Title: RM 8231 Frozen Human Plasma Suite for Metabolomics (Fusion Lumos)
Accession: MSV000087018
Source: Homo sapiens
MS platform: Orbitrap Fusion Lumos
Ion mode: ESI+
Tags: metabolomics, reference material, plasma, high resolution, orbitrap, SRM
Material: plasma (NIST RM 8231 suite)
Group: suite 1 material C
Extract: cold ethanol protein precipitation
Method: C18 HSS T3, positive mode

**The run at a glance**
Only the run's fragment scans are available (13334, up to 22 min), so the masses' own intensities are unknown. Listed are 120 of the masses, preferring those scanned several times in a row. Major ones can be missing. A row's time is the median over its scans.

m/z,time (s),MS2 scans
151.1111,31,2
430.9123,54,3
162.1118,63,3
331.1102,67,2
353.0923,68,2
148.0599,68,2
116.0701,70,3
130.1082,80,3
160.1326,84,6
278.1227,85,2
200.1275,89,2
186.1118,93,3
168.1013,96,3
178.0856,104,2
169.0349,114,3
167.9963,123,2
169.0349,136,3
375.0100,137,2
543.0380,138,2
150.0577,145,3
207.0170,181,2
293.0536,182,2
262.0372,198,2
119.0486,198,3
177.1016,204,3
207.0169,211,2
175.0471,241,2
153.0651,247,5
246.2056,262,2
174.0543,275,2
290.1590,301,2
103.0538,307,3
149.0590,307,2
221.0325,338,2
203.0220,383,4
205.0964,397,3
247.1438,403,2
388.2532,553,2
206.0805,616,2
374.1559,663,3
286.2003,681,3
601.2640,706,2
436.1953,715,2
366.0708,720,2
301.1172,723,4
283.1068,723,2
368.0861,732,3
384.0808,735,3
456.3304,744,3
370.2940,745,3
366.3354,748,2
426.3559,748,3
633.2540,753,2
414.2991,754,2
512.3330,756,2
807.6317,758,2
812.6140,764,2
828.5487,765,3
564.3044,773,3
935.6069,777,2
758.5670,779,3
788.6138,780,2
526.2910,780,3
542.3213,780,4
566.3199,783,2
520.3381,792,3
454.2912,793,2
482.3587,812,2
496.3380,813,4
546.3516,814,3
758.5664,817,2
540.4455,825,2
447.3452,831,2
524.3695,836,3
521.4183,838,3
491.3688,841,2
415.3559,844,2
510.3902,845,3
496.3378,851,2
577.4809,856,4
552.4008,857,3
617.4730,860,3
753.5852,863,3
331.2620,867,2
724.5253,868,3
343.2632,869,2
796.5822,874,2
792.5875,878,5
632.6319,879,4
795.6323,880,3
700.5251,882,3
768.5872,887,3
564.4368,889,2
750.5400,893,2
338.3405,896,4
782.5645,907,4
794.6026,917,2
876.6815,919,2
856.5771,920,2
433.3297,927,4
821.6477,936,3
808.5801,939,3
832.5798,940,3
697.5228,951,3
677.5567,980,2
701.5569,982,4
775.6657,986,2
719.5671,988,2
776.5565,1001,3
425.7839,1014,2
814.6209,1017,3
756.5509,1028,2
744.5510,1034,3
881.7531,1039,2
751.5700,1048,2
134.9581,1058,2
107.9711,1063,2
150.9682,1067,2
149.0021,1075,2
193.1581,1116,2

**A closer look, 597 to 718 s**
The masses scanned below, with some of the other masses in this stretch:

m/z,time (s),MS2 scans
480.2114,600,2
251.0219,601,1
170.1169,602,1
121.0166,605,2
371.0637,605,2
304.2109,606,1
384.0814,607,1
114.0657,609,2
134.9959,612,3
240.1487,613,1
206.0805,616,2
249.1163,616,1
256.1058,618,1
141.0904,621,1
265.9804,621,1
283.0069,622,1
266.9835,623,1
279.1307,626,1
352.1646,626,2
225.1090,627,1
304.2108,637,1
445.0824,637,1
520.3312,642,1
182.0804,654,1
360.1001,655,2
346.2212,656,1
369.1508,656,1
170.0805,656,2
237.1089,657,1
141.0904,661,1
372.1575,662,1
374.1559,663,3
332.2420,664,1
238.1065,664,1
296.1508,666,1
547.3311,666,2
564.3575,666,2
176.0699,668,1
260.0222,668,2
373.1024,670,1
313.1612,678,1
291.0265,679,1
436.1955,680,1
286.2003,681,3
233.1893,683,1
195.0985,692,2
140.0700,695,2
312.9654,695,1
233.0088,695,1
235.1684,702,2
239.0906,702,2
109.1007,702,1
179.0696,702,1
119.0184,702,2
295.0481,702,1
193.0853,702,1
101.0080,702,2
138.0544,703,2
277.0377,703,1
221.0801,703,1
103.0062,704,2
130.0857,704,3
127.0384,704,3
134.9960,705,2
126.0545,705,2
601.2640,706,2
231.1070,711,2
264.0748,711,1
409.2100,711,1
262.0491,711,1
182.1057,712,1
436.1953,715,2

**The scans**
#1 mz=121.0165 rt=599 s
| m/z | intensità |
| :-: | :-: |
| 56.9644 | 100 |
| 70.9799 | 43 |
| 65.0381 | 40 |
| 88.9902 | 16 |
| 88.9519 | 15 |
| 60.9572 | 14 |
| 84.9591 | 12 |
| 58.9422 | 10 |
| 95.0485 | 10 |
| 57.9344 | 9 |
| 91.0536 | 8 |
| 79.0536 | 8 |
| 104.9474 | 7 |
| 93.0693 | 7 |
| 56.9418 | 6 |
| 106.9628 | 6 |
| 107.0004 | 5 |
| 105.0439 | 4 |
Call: Probably not a sample metabolite as such: calcium adduct ion, CaC2H9O3+. (p = 0.84)

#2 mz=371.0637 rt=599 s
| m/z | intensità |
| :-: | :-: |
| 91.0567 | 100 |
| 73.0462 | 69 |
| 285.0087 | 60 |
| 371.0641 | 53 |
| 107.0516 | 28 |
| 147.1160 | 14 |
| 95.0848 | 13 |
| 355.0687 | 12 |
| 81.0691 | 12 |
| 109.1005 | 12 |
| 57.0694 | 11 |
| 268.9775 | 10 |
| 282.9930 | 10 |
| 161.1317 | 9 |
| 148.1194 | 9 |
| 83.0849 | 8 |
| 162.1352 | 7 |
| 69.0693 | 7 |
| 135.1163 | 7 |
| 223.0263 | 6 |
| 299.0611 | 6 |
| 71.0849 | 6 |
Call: Likely siloxane background ion. (p = 0.95)

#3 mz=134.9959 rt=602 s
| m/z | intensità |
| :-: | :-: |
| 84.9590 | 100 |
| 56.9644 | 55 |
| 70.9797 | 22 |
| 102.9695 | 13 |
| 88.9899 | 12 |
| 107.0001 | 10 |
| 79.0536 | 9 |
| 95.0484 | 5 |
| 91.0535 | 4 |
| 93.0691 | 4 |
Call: Probably not a sample metabolite as such: calcium adduct ion, CaC2H7O4+. (p = 0.78)

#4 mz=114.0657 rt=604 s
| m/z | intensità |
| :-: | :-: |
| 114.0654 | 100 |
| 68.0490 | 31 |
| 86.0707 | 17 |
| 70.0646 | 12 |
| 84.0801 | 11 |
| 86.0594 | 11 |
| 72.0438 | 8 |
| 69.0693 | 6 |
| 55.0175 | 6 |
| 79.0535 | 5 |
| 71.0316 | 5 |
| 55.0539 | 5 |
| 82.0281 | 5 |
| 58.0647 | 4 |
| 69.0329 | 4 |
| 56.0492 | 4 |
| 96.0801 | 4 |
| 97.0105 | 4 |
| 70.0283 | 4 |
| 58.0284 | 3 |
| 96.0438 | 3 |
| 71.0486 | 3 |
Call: C4H8N3O+; most likely C4H7N3O as [M+H]+. No structure assigned.

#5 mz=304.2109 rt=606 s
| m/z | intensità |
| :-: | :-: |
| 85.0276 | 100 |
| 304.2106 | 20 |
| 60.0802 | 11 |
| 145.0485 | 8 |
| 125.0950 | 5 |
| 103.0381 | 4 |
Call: acylcarnitine; CAR 8:0;O; C15H29NO5; [M+H]+.
Peaks: m/z 60.0802 C3H10N+ | m/z 85.0276 C4H5O2+ | m/z 103.0381 C4H7O3+ | m/z 125.0950 C8H13O+ loss of C7H17NO4 | m/z 145.0485 C6H9O4+ loss of C9H21NO | m/z 304.2106 C15H30NO5+ (precursor)

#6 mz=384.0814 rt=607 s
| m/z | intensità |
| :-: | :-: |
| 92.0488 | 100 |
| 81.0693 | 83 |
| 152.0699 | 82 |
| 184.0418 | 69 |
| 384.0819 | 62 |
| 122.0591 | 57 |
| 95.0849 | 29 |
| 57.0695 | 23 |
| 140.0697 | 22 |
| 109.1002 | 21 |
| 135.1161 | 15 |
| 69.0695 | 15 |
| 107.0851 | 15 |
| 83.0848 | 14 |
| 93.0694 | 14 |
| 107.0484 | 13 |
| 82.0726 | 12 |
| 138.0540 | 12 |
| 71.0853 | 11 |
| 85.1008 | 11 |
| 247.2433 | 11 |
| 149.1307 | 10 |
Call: Candidate ion formulas, none certain: C16H16F2N3O4S+, score 0.87; C21H19ClNO2S+, score 0.11. The first would be C16H15F2N3O4S as [M+H]+. If C16H16F2N3O4S+: peaks explained: 140.0697 C7H10NO2+, 138.0540 C7H8NO2+, 122.0591 C7H8NO+, 109.1002 C8H13+, 107.0484 C7H7O+, 95.0849 C7H11+, 92.0488 C6H6N+, 85.1008 C6H13+, 83.0848 C6H11+, 81.0693 C6H9+, 71.0853 C5H11+, 69.0695 C5H9+, 57.0695 C4H9+.

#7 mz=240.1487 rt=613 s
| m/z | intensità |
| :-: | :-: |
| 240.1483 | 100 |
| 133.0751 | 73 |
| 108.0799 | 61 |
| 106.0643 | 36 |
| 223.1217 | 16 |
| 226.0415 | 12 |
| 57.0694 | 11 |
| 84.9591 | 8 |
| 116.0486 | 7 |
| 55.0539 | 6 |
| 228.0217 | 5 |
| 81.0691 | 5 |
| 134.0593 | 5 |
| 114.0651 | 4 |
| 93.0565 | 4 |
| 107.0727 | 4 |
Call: [M+H]+ of Ditolylguanidine (C15H17N3); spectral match. Cc1ccccc1NC(=N)Nc1ccccc1C. Compound class: Benzenoids / Benzene and substituted derivatives.
Peaks: m/z 106.0643 C7H8N+ (*Nc1ccccc1C) | m/z 108.0799 C7H10N+ (*Nc1ccccc1C) | m/z 116.0486 C8H6N+ loss of C7H12N2 | m/z 133.0751 C8H9N2+ (*C(=N)Nc1ccccc1C) | m/z 223.1217 C15H15N2+ loss of NH3 | m/z 240.1483 C15H18N3+ (precursor)

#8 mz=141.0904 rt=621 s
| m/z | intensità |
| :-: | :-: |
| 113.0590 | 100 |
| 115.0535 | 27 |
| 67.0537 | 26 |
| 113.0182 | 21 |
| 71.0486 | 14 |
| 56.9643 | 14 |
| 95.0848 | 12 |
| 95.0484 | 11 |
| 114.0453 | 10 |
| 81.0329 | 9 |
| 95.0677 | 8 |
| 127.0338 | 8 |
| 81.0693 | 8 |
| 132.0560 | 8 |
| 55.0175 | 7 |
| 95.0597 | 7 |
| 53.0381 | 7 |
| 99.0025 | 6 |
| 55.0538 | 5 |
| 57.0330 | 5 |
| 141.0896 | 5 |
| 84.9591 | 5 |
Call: C8H13O2+; most likely C8H12O2 as [M+H]+. No structure assigned. (p = 0.91).
Peaks: m/z 53.0381 C4H5+ loss of C4H8O2 | m/z 55.0175 C3H3O+ loss of C5H10O | m/z 55.0538 C4H7+ loss of C4H6O2 | m/z 57.0330 C3H5O+ loss of C5H8O | m/z 67.0537 C5H7+ loss of C3H6O2 | m/z 71.0486 C4H7O+ loss of C4H6O | m/z 81.0329 C5H5O+ loss of C3H8O | m/z 81.0693 C6H9+ loss of C2H4O2 | m/z 95.0484 C6H7O+ loss of C2H6O | m/z 95.0848 C7H11+ loss of CH2O2 | m/z 113.0590 C6H9O2+ loss of C2H4 | m/z 141.0896 C8H13O2+ (precursor)
Possible structures for C8H12O2 [M+H]+ (probability): 3-Ethoxy-2-cyclohexen-1-one, CCOC1=CC(=O)CCC1 0.10 | ethyl hex-5-ynoate, C#CCCCC(=O)OCC 0.04 | other 0.86

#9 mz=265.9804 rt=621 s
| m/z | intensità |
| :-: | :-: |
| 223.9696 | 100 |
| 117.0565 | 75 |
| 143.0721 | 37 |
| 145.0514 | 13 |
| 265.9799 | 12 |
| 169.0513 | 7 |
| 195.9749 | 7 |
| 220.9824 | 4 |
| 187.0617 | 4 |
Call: Tentative composition C11H9BrNO2+. (p = 0.79).
Peaks: m/z 117.0565 C8H7N+• | m/z 143.0721 C10H9N+• | m/z 145.0514 C9H7NO+• | m/z 195.9749 C8H7BrN+ loss of C3H2O2 | m/z 223.9696 C9H7BrNO+ loss of C2H2O | m/z 265.9799 C11H9BrNO2+ (precursor)

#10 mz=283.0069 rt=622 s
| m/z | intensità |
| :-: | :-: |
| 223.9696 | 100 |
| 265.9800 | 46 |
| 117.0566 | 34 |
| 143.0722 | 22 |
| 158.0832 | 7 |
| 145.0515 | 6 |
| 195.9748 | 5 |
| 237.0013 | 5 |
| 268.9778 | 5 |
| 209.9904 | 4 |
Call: Tentatively 5-Bromo-tryptophan, NC(Cc1c[nH]c2ccc(Br)cc12)C(=O)O or a related isomer (C11H11BrN2O2, [M+H]+). (p = 0.51).
Peaks: m/z 117.0566 C8H7N+• | m/z 143.0722 C10H9N+• | m/z 195.9748 C8H7BrN+ loss of C3H5NO2 | m/z 209.9904 C9H9BrN+ loss of C2H3NO2 | m/z 223.9696 C9H7BrNO+ loss of C2H5NO | m/z 237.0013 C10H10BrN2+ loss of CH2O2 | m/z 265.9800 C11H9BrNO2+ loss of NH3
Possible structures for C11H11BrN2O2 [M+H]+ (probability): 5-Bromo-tryptophan, NC(Cc1c[nH]c2ccc(Br)cc12)C(=O)O 0.22 | 2-amino-3-(6-bromo-1H-indol-3-yl)propanoic acid, NC(Cc1c[nH]c2cc(Br)ccc12)C(=O)O 0.18 | other 0.60

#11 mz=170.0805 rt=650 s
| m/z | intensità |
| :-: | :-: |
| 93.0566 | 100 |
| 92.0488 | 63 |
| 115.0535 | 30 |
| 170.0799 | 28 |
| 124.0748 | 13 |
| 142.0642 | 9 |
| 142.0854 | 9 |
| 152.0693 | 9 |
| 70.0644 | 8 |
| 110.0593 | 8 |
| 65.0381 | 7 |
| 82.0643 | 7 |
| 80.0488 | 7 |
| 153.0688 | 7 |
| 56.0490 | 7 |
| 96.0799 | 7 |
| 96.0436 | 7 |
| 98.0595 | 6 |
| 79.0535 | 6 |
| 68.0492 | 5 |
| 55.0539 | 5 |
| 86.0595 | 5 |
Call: C8H12NO3+; most likely C8H11NO3 as [M+H]+. No structure assigned. (p = 0.71).
Peaks: m/z 55.0539 C4H7+ loss of C4H5NO3 | m/z 56.0490 C3H6N+ loss of C5H6O3 | m/z 65.0381 C5H5+ loss of C3H7NO3 | m/z 68.0492 C4H6N+ loss of C4H6O3 | m/z 70.0644 C4H8N+ loss of C4H4O3 | m/z 79.0535 C6H7+ loss of C2H5NO3 | m/z 80.0488 C5H6N+ loss of C3H6O3 | m/z 82.0643 C5H8N+ loss of C3H4O3 | m/z 86.0595 C4H8NO+ loss of C4H4O2 | m/z 92.0488 C6H6N+ loss of C2H6O3 | m/z 93.0566 C6H7N+• | m/z 96.0436 C5H6NO+ loss of C3H6O2 | m/z 96.0799 C6H10N+ loss of C2H2O3 | m/z 98.0595 C5H8NO+ loss of C3H4O2 | m/z 110.0593 C6H8NO+ loss of C2H4O2 | m/z 124.0748 C7H10NO+ loss of CH2O2 | m/z 142.0854 C7H12NO2+ loss of CO | m/z 152.0693 C8H10NO2+ loss of H2O | m/z 170.0799 C8H12NO3+ (precursor)
Possible structures for C8H11NO3 [M+H]+ (probability): pyridoxine, Cc1ncc(CO)c(CO)c1O 0.12 | 2-hydroxy-1-[1-(2-hydroxyethyl)pyrrol-2-yl]ethanone, O=C(CO)c1cccn1CCO 0.06 | 7-(hydroxymethyl)-2,3-dihydro-1H-pyrrolizine-1,2-diol, OCc1ccn2c1C(O)C(O)C2 0.04 | other 0.78

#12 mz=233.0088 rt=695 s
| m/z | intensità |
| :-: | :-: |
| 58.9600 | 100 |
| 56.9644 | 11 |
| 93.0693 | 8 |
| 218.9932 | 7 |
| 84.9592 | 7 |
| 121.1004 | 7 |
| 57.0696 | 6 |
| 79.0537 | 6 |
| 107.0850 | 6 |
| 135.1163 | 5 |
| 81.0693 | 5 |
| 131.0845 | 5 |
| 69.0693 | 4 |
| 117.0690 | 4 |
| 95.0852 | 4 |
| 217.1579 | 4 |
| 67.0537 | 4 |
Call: No annotation.

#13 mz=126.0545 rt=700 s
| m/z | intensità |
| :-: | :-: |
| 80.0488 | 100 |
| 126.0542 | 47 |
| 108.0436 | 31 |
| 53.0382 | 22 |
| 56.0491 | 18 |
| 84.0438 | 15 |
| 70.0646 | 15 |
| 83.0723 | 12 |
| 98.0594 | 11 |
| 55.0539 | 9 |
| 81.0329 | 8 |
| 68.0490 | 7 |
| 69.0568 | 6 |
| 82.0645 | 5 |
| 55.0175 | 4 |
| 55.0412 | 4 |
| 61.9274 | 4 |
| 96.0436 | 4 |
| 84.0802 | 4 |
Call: C6H8NO2+; most likely C6H7NO2 as [M+H]+. No structure assigned. (p = 0.77).
Peaks: m/z 53.0382 C4H5+ loss of C2H3NO2 | m/z 55.0175 C3H3O+ loss of C3H5NO | m/z 55.0539 C4H7+ loss of C2HNO2 | m/z 56.0491 C3H6N+ loss of C3H2O2 | m/z 68.0490 C4H6N+ loss of C2H2O2 | m/z 70.0646 C4H8N+ loss of C2O2 | m/z 80.0488 C5H6N+ loss of CH2O2 | m/z 81.0329 C5H5O+ loss of CH3NO | m/z 82.0645 C5H8N+ loss of CO2 | m/z 84.0438 C4H6NO+ loss of C2H2O | m/z 96.0436 C5H6NO+ loss of CH2O | m/z 98.0594 C5H8NO+ loss of CO | m/z 108.0436 C6H6NO+ loss of H2O | m/z 126.0542 C6H8NO2+ (precursor)
Possible structures for C6H7NO2 [M+H]+ (probability): 4-Aminocatechol, Nc1ccc(O)c(O)c1 0.12 | 4-iminocyclohexa-1,5-diene-1,3-diol, N=C1C=CC(O)=CC1O 0.04 | 3-aminobenzene-1,2-diol, Nc1cccc(O)c1O 0.03 | other 0.81

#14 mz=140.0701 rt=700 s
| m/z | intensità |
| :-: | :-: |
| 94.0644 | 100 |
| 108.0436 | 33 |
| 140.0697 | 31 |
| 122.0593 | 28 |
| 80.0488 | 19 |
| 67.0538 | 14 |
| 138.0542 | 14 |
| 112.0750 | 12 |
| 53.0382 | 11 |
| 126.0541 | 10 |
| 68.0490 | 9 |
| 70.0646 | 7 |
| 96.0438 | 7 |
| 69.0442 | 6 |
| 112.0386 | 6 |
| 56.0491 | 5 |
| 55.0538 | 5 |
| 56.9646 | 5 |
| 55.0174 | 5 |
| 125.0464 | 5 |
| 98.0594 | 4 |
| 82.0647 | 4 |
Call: Composition C7H10NO2+; not identified further. (p = 1.00).
Peaks: m/z 53.0382 C4H5+ loss of C3H5NO2 | m/z 55.0174 C3H3O+ loss of C4H7NO | m/z 55.0538 C4H7+ loss of C3H3NO2 | m/z 56.0491 C3H6N+ loss of C4H4O2 | m/z 67.0538 C5H7+ loss of C2H3NO2 | m/z 68.0490 C4H6N+ loss of C3H4O2 | m/z 70.0646 C4H8N+ loss of C3H2O2 | m/z 80.0488 C5H6N+ loss of C2H4O2 | m/z 82.0647 C5H8N+ loss of C2H2O2 | m/z 94.0644 C6H8N+ loss of CH2O2 | m/z 96.0438 C5H6NO+ loss of C2H4O | m/z 98.0594 C5H8NO+ loss of C2H2O | m/z 108.0436 C6H6NO+ loss of CH4O | m/z 112.0386 C5H6NO2+ loss of C2H4 | m/z 112.0750 C6H10NO+ loss of CO | m/z 122.0593 C7H8NO+ loss of H2O | m/z 126.0541 C6H8NO2+ loss of CH2 | m/z 140.0697 C7H10NO2+ (precursor)

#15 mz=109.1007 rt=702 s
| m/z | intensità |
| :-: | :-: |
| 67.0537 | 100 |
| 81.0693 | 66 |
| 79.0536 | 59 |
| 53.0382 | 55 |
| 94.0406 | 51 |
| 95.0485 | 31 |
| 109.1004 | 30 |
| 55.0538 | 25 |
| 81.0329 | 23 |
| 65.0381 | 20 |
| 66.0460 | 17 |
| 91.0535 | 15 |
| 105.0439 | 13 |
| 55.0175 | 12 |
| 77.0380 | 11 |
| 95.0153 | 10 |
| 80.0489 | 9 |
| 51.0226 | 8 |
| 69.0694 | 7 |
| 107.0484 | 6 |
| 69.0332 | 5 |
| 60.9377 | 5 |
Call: Composition C8H13+; not identified further. (p = 0.99).
Peaks: m/z 51.0226 C4H3+ loss of C4H10 | m/z 53.0382 C4H5+ loss of C4H8 | m/z 55.0538 C4H7+ loss of C4H6 | m/z 65.0381 C5H5+ loss of C3H8 | m/z 67.0537 C5H7+ loss of C3H6 | m/z 69.0694 C5H9+ loss of C3H4 | m/z 79.0536 C6H7+ loss of C2H6 | m/z 81.0693 C6H9+ loss of C2H4 | m/z 109.1004 C8H13+ (precursor)

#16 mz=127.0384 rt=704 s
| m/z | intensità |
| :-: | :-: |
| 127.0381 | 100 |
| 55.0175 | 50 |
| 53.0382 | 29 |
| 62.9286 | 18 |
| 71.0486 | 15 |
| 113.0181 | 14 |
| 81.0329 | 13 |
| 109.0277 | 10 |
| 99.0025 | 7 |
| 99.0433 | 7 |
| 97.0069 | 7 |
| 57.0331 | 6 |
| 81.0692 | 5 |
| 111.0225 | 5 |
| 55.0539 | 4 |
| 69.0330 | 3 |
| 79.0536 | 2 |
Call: Composition C6H7O3+; not identified further. (p = 1.00).
Peaks: m/z 53.0382 C4H5+ loss of C2H2O3 | m/z 55.0175 C3H3O+ loss of C3H4O2 | m/z 55.0539 C4H7+ loss of C2O3 | m/z 57.0331 C3H5O+ loss of C3H2O2 | m/z 69.0330 C4H5O+ loss of C2H2O2 | m/z 71.0486 C4H7O+ loss of C2O2 | m/z 81.0329 C5H5O+ loss of CH2O2 | m/z 99.0433 C5H7O2+ loss of CO | m/z 109.0277 C6H5O2+ loss of H2O | m/z 127.0381 C6H7O3+ (precursor)

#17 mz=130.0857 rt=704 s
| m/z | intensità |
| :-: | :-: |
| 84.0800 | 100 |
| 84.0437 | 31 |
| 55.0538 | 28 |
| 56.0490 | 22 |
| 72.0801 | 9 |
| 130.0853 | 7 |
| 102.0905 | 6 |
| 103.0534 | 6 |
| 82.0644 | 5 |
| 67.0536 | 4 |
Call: Composition C6H12NO2+; not identified further. (p = 1.00).
Peaks: m/z 55.0538 C4H7+ loss of C2H5NO2 | m/z 56.0490 C3H6N+ loss of C3H6O2 | m/z 67.0536 C5H7+ loss of CH5NO2 | m/z 72.0801 C4H10N+ loss of C2H2O2 | m/z 82.0644 C5H8N+ loss of CH4O2 | m/z 84.0437 C4H6NO+ loss of C2H6O | m/z 84.0800 C5H10N+ loss of CH2O2 | m/z 102.0905 C5H12NO+ loss of CO | m/z 130.0853 C6H12NO2+ (precursor)

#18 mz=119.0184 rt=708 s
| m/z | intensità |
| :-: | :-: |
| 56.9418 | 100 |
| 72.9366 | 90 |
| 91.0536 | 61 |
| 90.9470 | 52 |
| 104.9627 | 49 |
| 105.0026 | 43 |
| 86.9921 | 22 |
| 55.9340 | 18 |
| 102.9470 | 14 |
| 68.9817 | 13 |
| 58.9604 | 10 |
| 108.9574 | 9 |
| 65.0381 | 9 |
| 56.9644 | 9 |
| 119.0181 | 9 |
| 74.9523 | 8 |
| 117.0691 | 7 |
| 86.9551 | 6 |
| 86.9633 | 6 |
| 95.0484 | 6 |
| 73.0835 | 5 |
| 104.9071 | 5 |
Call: Likely inorganic or metal-containing ion. (p = 0.80)

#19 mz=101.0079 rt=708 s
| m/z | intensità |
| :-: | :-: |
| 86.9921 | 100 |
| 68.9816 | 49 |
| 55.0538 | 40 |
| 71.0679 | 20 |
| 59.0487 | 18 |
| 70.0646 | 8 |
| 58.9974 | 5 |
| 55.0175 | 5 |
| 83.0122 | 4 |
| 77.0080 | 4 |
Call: Probably not a sample metabolite as such: magnesium adduct ion, MgC2H5O3+. (p = 0.97)

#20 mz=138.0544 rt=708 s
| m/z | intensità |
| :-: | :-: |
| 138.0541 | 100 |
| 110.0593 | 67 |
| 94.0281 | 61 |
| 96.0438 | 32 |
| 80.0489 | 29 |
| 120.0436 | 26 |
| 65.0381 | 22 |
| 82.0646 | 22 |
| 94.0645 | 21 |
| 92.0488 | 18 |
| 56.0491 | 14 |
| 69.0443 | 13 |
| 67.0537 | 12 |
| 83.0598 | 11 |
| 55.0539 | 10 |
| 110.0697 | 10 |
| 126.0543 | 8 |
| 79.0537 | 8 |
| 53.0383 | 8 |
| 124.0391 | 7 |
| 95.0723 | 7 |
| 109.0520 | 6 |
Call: Composition C7H8NO2+; not identified further. (p = 0.99).
Peaks: m/z 53.0383 C4H5+ loss of C3H3NO2 | m/z 55.0539 C4H7+ loss of C3HNO2 | m/z 56.0491 C3H6N+ loss of C4H2O2 | m/z 65.0381 C5H5+ loss of C2H3NO2 | m/z 67.0537 C5H7+ loss of C2HNO2 | m/z 79.0537 C6H7+ loss of CHNO2 | m/z 80.0489 C5H6N+ loss of C2H2O2 | m/z 82.0646 C5H8N+ loss of C2O2 | m/z 92.0488 C6H6N+ loss of CH2O2 | m/z 94.0281 C5H4NO+ loss of C2H4O | m/z 94.0645 C6H8N+ loss of CO2 | m/z 96.0438 C5H6NO+ loss of C2H2O | m/z 110.0593 C6H8NO+ loss of CO | m/z 120.0436 C7H6NO+ loss of H2O | m/z 124.0391 C6H6NO2+ loss of CH2 | m/z 138.0541 C7H8NO2+ (precursor)

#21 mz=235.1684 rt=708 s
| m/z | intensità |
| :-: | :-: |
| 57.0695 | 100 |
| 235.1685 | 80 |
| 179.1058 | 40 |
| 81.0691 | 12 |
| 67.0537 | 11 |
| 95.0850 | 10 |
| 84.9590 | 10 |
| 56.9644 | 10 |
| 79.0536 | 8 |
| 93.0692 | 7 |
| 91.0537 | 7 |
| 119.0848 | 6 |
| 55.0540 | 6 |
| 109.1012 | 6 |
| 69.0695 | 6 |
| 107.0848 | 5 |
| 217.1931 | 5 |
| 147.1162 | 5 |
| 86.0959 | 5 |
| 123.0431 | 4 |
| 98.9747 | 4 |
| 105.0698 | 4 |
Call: Tentatively 3,5-Ditert-butyl-4-hydroxybenzaldehyde, CC(C)(C)c1cc(C=O)cc(C(C)(C)C)c1O or a related isomer (C15H22O2, [M+H]+). (p = 0.54).
Peaks: m/z 55.0540 C4H7+ loss of C11H16O2 | m/z 57.0695 C4H9+ loss of C11H14O2 | m/z 67.0537 C5H7+ loss of C10H16O2 | m/z 69.0695 C5H9+ loss of C10H14O2 | m/z 79.0536 C6H7+ loss of C9H16O2 | m/z 81.0691 C6H9+ loss of C9H14O2 | m/z 91.0537 C7H7+ loss of C8H16O2 | m/z 93.0692 C7H9+ loss of C8H14O2 | m/z 95.0850 C7H11+ loss of C8H12O2 | m/z 105.0698 C8H9+ loss of C7H14O2 | m/z 107.0848 C8H11+ loss of C7H12O2 | m/z 109.1012 C8H13+ loss of C7H10O2 | m/z 119.0848 C9H11+ loss of C6H12O2 | m/z 123.0431 C7H7O2+ loss of C8H16 | m/z 147.1162 C11H15+ loss of C4H8O2 | m/z 179.1058 C11H15O2+ loss of C4H8 | m/z 235.1685 C15H23O2+ (precursor)
Possible structures for C15H22O2 [M+H]+ (probability): 3,5-Ditert-butyl-4-hydroxybenzaldehyde, CC(C)(C)c1cc(C=O)cc(C(C)(C)C)c1O 0.36 | 3,5-Di-tert-butylsalicylaldehyde, CC(C)(C)c1cc(C=O)c(O)c(C(C)(C)C)c1 0.12 | other 0.52

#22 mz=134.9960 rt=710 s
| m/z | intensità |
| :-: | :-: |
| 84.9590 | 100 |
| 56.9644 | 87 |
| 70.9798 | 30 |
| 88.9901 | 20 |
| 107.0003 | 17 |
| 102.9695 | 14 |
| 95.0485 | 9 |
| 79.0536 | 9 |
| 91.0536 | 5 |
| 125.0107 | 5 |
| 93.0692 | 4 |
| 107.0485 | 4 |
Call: Probably not a sample metabolite as such: calcium adduct ion, CaC2H7O4+. (p = 0.78)

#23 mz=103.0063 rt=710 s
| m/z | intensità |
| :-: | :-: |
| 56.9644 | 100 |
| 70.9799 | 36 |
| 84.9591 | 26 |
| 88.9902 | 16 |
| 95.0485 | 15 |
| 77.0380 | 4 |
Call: Likely inorganic or metal-containing ion. (p = 0.80)

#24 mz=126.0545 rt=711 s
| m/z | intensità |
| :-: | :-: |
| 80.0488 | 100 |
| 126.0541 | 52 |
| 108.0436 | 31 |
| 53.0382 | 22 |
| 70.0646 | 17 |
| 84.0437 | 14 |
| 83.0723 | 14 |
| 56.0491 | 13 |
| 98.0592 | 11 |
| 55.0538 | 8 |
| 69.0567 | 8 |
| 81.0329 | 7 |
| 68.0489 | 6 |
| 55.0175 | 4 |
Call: Composition C6H8NO2+; not identified further. (p = 1.00).
Peaks: m/z 53.0382 C4H5+ loss of C2H3NO2 | m/z 55.0175 C3H3O+ loss of C3H5NO | m/z 55.0538 C4H7+ loss of C2HNO2 | m/z 56.0491 C3H6N+ loss of C3H2O2 | m/z 68.0489 C4H6N+ loss of C2H2O2 | m/z 70.0646 C4H8N+ loss of C2O2 | m/z 80.0488 C5H6N+ loss of CH2O2 | m/z 81.0329 C5H5O+ loss of CH3NO | m/z 84.0437 C4H6NO+ loss of C2H2O | m/z 98.0592 C5H8NO+ loss of CO | m/z 108.0436 C6H6NO+ loss of H2O | m/z 126.0541 C6H8NO2+ (precursor)

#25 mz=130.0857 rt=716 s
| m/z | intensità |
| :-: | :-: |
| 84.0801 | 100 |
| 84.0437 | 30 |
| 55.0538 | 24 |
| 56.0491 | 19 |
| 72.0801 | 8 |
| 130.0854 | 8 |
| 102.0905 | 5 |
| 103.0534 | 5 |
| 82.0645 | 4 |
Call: Composition C6H12NO2+; not identified further. (p = 1.00).
Peaks: m/z 55.0538 C4H7+ loss of C2H5NO2 | m/z 56.0491 C3H6N+ loss of C3H6O2 | m/z 72.0801 C4H10N+ loss of C2H2O2 | m/z 82.0645 C5H8N+ loss of CH4O2 | m/z 84.0437 C4H6NO+ loss of C2H6O | m/z 84.0801 C5H10N+ loss of CH2O2 | m/z 102.0905 C5H12NO+ loss of CO | m/z 130.0854 C6H12NO2+ (precursor)

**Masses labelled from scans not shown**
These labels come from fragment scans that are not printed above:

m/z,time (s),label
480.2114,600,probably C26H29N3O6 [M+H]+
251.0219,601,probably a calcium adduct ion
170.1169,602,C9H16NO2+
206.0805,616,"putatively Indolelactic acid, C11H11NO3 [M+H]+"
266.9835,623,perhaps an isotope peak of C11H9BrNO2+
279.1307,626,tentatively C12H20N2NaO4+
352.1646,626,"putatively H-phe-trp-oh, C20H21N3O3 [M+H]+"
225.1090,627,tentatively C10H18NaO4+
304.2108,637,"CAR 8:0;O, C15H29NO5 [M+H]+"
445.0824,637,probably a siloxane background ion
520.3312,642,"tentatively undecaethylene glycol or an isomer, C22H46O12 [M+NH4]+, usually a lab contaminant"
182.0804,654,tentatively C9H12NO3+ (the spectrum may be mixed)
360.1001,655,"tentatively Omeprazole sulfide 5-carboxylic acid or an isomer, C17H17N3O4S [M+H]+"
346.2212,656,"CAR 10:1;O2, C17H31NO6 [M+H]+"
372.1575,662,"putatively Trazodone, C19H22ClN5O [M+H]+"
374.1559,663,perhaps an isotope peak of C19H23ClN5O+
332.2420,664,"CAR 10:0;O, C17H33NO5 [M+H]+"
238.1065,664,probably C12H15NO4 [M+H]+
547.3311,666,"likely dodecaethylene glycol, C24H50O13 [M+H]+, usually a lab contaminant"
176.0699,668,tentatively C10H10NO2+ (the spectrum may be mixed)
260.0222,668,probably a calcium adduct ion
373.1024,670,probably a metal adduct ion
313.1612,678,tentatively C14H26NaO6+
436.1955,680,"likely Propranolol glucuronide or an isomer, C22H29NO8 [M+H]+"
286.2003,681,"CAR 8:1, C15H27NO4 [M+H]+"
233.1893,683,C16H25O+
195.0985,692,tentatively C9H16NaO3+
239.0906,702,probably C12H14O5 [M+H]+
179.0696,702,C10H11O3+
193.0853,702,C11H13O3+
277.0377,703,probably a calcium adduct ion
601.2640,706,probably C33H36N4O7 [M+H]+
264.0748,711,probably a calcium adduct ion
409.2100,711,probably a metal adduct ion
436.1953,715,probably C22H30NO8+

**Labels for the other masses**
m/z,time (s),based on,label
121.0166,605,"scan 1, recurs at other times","probably a calcium adduct ion (perhaps background, or a peak's tail)"
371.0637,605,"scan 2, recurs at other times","probably a siloxane background ion (perhaps background, or a peak's tail)"
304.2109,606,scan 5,"CAR 8:0;O, C15H29NO5 [M+H]+"
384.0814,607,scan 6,unknown
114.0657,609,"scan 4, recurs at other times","probably C4H7N3O [M+H]+ (perhaps background, or a peak's tail)"
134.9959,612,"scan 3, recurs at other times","probably a calcium adduct ion (perhaps background, or a peak's tail)"
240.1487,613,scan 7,"putatively Ditolylguanidine, C15H17N3 [M+H]+, usually a lab contaminant"
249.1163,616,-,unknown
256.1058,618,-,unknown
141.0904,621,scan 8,probably C8H12O2 [M+H]+
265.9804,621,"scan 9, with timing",probably [M+H-NH3]+ of the molecule that gives 283.0069 (tentatively 5-Bromo-tryptophan or an isomer)
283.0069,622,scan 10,"tentatively 5-Bromo-tryptophan or an isomer, C11H11BrN2O2 [M+H]+"
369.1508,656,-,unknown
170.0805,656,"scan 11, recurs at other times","probably C8H11NO3 [M+H]+ (perhaps background, or a peak's tail)"
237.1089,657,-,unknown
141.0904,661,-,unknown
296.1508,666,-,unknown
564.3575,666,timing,"probably [M+NH4]+ of the molecule that gives 547.3311 (likely dodecaethylene glycol), usually a lab contaminant"
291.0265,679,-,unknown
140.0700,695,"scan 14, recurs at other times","C7H10NO2+ (perhaps background, or a peak's tail)"
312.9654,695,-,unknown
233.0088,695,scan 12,unknown
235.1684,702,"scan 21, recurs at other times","tentatively 3,5-Ditert-butyl-4-hydroxybenzaldehyde or an isomer, C15H22O2 [M+H]+, usually a lab contaminant (perhaps background, or a peak's tail)"
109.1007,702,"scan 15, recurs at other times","C8H13+ (perhaps background, or a peak's tail)"
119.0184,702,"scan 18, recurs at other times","probably an inorganic or metal-containing ion (perhaps background, or a peak's tail)"
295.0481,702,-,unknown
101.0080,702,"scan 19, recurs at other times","probably a magnesium adduct ion (perhaps background, or a peak's tail)"
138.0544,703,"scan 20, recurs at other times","C7H8NO2+ (perhaps background, or a peak's tail)"
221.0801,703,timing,probably [M+H-H2O]+ of the molecule that gives 239.0906 (C12H14O5)
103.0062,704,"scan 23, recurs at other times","probably an inorganic or metal-containing ion (perhaps background, or a peak's tail)"
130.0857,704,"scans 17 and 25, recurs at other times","C6H12NO2+ (perhaps background, or a peak's tail)"
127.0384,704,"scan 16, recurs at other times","C6H7O3+ (perhaps background, or a peak's tail)"
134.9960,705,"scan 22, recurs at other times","probably a calcium adduct ion (perhaps background, or a peak's tail)"
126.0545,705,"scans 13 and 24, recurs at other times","probably C6H7NO2 [M+H]+ (perhaps background, or a peak's tail)"
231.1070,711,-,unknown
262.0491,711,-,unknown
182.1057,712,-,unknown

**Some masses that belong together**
- At 622 s, 2 masses probably come from one molecule, tentatively 5-Bromo-tryptophan or an isomer (C11H11BrN2O2): 283.0069 [M+H]+ and 265.9804 [M+H-NH3]+.
- At 666 s, 2 masses probably come from one molecule, likely dodecaethylene glycol (C24H50O13), usually a lab contaminant: 547.3311 [M+H]+ and 564.3575 [M+NH4]+.
- At 702 s, 2 masses probably come from one molecule, C12H14O5: 239.0906 [M+H]+ and 221.0801 [M+H-H2O]+.